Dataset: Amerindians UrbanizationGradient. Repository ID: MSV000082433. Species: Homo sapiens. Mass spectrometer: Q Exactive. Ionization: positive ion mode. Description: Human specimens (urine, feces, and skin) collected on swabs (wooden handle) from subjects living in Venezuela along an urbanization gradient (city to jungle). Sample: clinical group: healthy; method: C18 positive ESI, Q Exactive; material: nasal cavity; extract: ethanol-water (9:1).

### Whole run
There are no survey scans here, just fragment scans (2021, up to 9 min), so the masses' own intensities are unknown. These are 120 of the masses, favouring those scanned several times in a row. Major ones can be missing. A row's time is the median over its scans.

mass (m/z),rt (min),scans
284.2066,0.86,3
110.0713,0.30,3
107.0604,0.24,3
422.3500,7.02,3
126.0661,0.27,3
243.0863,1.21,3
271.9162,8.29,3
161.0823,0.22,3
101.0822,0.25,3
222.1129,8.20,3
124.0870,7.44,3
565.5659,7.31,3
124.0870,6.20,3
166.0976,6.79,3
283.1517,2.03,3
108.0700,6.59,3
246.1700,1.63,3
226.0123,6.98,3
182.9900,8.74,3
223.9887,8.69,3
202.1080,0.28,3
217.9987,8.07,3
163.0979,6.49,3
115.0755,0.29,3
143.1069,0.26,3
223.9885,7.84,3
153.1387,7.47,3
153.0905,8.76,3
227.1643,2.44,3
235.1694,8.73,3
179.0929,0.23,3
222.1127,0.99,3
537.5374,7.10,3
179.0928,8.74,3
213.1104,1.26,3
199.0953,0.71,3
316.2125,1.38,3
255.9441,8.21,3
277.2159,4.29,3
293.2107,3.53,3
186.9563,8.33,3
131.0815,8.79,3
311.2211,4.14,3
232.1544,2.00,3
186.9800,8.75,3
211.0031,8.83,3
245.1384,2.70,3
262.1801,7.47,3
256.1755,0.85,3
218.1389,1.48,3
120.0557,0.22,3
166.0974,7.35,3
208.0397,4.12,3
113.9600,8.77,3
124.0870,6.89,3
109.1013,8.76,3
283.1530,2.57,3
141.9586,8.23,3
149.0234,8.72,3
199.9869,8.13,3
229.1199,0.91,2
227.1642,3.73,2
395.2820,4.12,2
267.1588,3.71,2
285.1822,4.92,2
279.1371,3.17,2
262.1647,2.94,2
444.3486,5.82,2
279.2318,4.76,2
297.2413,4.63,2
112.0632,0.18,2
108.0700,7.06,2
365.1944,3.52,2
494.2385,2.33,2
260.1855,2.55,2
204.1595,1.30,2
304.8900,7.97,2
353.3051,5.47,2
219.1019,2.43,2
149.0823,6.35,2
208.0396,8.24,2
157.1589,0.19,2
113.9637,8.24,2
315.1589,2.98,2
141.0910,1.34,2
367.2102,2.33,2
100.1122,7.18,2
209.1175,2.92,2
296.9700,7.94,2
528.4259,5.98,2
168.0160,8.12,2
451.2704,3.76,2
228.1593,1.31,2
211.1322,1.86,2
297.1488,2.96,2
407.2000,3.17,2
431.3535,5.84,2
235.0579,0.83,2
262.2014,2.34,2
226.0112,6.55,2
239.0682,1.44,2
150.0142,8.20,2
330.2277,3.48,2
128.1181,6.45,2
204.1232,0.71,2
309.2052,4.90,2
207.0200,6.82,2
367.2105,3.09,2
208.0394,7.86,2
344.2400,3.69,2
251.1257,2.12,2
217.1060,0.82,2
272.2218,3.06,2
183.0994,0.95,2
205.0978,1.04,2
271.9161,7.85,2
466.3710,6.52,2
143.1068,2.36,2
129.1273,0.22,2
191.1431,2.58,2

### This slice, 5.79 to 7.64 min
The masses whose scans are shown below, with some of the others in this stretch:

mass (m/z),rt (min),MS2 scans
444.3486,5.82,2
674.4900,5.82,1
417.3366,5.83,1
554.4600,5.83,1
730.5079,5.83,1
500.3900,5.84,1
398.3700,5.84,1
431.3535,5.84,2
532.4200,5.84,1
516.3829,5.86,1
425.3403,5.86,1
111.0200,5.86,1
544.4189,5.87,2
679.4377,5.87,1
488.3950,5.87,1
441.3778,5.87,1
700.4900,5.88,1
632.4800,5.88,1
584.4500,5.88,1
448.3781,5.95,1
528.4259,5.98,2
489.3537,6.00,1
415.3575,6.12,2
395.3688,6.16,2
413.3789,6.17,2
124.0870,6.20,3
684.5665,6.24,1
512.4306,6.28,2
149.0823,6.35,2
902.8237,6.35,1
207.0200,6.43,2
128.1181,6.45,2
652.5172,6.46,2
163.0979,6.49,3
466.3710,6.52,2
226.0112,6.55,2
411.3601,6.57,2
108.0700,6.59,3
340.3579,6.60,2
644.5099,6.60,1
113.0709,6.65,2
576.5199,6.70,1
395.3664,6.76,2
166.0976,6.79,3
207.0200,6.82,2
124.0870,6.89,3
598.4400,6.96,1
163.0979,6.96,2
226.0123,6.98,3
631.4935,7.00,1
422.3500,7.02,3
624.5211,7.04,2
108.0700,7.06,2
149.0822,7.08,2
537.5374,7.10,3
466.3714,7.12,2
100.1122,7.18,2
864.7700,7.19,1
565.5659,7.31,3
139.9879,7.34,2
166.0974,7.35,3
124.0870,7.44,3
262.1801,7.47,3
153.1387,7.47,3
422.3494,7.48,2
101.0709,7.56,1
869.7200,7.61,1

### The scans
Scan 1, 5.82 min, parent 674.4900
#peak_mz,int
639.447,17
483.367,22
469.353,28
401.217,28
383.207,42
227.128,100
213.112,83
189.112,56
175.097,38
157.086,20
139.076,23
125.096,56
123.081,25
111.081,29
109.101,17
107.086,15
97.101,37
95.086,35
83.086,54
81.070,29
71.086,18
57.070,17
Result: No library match. No formula scored well. Small ions: 157.086 C8H13O3+, 97.101 C7H13+, 95.086 C7H11+, 83.086 C6H11+, 81.070 C6H9+.

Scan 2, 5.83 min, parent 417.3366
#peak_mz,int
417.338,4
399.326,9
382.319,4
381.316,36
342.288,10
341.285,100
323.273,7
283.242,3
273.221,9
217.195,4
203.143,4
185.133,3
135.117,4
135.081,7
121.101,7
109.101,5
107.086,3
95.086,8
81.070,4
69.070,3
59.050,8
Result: Fragment formulas: 399.326 C27H43O2+, 381.316 C27H41O+, 341.285 C24H37O+, 273.221 C19H29O+, 95.086 C7H11+, 59.050 C3H7O+. Composition C27H45O3+; not identified further.

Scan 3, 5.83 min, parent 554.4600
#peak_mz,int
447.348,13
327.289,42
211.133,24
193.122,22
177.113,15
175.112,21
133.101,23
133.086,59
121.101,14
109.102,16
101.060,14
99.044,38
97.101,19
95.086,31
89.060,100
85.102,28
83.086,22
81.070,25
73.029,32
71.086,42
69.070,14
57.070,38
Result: C29H64NO8+; most likely C29H60O8 as [M+NH4]+. No structure assigned. A better scan would help confirm this.
Structure candidates for C29H60O8 [M+NH4]+, most likely first:
  CCCCCCCCCCCCCCCOCCOCCOCCOCCOCCOCCOCCO, p=0.27
  none of these, p=0.73

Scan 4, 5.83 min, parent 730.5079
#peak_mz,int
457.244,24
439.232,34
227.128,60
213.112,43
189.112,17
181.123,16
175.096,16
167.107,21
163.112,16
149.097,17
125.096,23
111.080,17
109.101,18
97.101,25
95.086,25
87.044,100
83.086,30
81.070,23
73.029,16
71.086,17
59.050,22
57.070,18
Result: Tentative composition C39H72NO11+.

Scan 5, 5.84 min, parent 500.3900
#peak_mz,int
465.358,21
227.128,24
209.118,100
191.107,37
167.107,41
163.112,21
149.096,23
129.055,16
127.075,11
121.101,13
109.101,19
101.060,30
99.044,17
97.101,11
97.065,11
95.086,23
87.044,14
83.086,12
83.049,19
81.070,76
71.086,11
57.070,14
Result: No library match. No formula scored well. Small ions: 109.101 C8H13+, 95.086 C7H11+, 87.044 C4H7O2+, 83.049 C5H7O+, 81.070 C6H9+.

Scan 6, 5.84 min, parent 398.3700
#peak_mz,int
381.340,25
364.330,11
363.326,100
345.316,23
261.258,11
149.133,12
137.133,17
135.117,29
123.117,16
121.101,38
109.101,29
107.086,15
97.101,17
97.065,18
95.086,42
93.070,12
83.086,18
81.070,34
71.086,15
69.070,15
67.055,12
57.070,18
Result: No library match. No formula scored well. Small ions: 135.117 C10H15+, 109.101 C8H13+, 95.086 C7H11+, 81.070 C6H9+, 57.070 C4H9+.

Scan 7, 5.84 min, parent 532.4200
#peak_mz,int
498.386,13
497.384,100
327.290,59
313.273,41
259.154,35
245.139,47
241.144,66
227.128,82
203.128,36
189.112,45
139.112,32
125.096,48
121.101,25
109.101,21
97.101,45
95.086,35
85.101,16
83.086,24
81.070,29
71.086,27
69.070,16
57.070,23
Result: Peaks explained: 497.384 C29H53O6+, 327.290 C20H39O3+, 245.139 C12H21O5+, 241.144 C13H21O4+, 227.128 C12H19O4+, 97.101 C7H13+. Tentative composition C29H58NO7+.

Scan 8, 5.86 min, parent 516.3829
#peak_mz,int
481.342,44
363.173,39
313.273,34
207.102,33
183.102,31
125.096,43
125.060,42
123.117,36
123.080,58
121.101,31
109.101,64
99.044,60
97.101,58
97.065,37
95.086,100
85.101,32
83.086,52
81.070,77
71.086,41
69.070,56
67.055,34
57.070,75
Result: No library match. No formula scored well. Small ions: 109.101 C8H13+, 97.101 C7H13+, 95.086 C7H11+, 81.070 C6H9+, 57.070 C4H9+.

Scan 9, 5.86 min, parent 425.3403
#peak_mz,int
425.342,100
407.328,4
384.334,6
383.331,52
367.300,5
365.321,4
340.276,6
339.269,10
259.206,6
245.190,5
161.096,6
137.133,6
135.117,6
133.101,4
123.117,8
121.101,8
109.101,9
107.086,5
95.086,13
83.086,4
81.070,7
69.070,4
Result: Composition C29H45O2+; not identified further. Class: Steroids and steroid derivatives. A better scan would help confirm this.

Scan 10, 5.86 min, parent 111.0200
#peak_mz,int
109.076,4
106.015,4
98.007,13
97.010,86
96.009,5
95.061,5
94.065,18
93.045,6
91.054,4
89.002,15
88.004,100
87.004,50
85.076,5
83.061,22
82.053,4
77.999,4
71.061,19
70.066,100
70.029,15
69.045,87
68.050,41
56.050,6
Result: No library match. No formula scored well.

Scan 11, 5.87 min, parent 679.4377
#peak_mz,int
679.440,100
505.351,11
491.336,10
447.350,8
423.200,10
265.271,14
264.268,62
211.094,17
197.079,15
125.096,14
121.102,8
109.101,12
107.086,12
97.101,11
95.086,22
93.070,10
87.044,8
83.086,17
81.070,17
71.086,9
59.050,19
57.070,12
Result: Tentative composition C36H64NaO10+.

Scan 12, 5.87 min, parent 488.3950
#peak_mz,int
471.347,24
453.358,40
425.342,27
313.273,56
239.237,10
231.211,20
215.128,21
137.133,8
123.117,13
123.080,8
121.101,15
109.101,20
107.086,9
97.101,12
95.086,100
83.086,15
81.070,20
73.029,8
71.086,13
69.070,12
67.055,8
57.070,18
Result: Tentative composition C27H54NO6+.

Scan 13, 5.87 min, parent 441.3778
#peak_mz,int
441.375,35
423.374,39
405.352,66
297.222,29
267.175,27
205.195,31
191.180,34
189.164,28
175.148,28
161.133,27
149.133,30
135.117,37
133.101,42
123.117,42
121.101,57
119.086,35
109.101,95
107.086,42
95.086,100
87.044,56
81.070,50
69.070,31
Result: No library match. No formula scored well. Small ions: 109.101 C8H13+, 107.086 C8H11+, 95.086 C7H11+, 87.044 C4H7O2+, 81.070 C6H9+.

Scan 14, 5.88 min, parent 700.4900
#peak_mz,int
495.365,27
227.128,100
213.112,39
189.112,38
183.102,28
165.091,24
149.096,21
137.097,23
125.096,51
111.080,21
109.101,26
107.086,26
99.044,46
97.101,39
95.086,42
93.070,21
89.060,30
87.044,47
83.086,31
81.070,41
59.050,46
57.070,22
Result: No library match. Tentative formulas, best first: C36H72NNaO8P+, score 0.14. Small ions: 97.101 C7H13+, 95.086 C7H11+, 87.044 C4H7O2+, 81.070 C6H9+, 59.050 C3H7O+.

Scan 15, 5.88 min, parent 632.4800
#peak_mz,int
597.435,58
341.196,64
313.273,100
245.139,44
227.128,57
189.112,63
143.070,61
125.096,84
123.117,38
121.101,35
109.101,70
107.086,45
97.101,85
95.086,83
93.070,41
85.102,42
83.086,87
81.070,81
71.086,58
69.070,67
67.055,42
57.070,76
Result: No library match. No formula scored well. Small ions: 97.101 C7H13+, 95.086 C7H11+, 83.086 C6H11+, 81.070 C6H9+, 57.070 C4H9+.

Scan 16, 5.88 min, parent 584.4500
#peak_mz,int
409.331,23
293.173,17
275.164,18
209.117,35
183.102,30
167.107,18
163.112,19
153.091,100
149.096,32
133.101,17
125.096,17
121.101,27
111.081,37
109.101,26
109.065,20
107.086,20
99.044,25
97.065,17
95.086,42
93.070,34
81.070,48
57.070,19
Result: Assigned product ions: 153.091 C9H13O2+, 81.070 C6H9+. C33H62NO7+; most likely C33H58O7 as [M+NH4]+. No structure assigned.

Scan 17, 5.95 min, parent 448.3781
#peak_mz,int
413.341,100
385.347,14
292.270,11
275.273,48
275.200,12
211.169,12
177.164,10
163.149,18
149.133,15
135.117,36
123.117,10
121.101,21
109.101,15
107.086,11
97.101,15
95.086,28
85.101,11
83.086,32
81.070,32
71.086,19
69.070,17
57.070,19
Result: Tentative composition C28H50NO3+.

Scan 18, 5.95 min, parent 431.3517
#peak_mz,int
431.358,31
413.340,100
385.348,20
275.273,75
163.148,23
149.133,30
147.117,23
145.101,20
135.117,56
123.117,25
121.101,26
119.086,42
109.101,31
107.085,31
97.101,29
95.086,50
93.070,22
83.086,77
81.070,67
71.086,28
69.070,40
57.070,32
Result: Assigned product ions: 413.340 C28H45O2+, 135.117 C10H15+, 119.086 C9H11+, 95.086 C7H11+, 83.086 C6H11+, 81.070 C6H9+. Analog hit: 24(S)-hydroxycholesterol | CC(C)C(O)CCC(C)C1CCC2C3CC=C4CC(O)CCC4(C)C3CCC12C | [M+H-H2O]+ | delta +46.0055 | +CH2O2. Ion formula C28H47O3+. The formula is firmer than the structure.

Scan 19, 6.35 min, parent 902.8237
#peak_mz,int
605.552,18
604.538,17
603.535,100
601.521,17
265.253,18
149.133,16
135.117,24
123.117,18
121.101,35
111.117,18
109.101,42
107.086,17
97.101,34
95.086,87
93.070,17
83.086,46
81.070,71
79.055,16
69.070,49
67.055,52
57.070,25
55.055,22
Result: C57H108NO6+; most likely C57H104O6 as [M+NH4]+. No structure assigned. Class: Glycerolipids.

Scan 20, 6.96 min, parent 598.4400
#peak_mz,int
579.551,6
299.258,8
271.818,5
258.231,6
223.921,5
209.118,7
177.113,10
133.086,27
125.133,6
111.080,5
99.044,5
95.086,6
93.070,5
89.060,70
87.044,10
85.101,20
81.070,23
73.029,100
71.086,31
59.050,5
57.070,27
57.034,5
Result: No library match. No formula scored well. Small ions: 89.060 C4H9O2+, 81.070 C6H9+, 73.029 C3H5O2+, 71.086 C5H11+, 57.070 C4H9+.

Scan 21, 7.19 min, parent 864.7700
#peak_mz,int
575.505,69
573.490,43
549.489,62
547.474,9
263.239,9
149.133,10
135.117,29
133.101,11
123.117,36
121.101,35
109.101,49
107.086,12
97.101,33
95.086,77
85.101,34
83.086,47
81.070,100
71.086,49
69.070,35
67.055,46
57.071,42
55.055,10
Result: Tentative composition C53H102NO7+.

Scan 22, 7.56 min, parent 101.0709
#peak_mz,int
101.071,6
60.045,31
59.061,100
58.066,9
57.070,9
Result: Composition C4H9N2O+; not identified further. Class: Carboxylic acids and derivatives.

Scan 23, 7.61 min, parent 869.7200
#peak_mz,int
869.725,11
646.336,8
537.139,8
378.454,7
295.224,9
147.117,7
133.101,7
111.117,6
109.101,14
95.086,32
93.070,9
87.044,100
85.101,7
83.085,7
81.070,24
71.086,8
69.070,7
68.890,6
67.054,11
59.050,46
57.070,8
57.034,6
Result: Tentative composition C53H98NaO7+. A better scan would help confirm this.

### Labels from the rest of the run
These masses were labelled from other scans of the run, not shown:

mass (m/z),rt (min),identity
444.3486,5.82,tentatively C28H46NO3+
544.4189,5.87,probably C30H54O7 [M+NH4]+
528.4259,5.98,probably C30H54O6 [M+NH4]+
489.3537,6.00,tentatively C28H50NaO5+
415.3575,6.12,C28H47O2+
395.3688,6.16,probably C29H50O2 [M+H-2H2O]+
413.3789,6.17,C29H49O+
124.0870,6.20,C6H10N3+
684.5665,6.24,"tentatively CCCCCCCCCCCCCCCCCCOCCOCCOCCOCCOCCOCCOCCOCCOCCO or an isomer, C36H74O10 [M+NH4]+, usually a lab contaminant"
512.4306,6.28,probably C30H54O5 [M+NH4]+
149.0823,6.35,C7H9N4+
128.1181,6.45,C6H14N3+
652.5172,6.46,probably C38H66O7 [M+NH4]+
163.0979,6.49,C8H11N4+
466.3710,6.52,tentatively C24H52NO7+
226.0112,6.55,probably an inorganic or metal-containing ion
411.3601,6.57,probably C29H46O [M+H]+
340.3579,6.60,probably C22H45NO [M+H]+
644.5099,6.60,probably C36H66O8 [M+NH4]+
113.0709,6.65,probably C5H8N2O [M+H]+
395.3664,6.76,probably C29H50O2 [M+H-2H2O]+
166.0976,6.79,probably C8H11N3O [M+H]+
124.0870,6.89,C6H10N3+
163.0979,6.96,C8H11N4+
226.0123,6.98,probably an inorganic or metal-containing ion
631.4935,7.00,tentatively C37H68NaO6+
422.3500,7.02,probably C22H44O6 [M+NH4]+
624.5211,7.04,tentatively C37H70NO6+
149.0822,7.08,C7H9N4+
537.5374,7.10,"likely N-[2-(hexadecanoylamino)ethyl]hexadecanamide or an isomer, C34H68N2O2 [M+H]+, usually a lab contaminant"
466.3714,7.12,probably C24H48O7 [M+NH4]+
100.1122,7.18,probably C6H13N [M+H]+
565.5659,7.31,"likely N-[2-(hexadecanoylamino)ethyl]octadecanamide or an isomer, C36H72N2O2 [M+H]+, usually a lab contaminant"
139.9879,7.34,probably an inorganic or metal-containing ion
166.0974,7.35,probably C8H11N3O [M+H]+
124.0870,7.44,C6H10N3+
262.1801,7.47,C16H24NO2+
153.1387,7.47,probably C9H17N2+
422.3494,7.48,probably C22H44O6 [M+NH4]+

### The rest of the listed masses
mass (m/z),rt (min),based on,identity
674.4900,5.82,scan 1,not assigned
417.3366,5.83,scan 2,C27H45O3+
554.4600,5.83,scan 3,probably C29H60O8 [M+NH4]+
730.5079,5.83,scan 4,tentatively C39H72NO11+
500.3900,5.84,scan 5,not assigned
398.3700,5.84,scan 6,not assigned
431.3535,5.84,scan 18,C28H47O3+
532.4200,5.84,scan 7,tentatively C29H58NO7+
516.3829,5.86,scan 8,not assigned
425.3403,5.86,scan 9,probably C29H45O2+
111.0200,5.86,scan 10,not assigned
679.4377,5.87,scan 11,tentatively C36H64NaO10+
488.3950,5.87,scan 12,tentatively C27H54NO6+
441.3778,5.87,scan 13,not assigned
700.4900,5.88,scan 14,not assigned
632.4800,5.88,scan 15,not assigned
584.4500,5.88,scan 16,probably C33H58O7 [M+NH4]+
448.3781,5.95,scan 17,tentatively C28H50NO3+
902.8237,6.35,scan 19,probably C57H104O6 [M+NH4]+
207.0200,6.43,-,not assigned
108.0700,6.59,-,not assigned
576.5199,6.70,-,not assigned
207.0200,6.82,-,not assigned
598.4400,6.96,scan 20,not assigned
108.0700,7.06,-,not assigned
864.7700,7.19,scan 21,tentatively C53H102NO7+
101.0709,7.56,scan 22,C4H9N2O+
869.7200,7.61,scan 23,tentatively C53H98NaO7+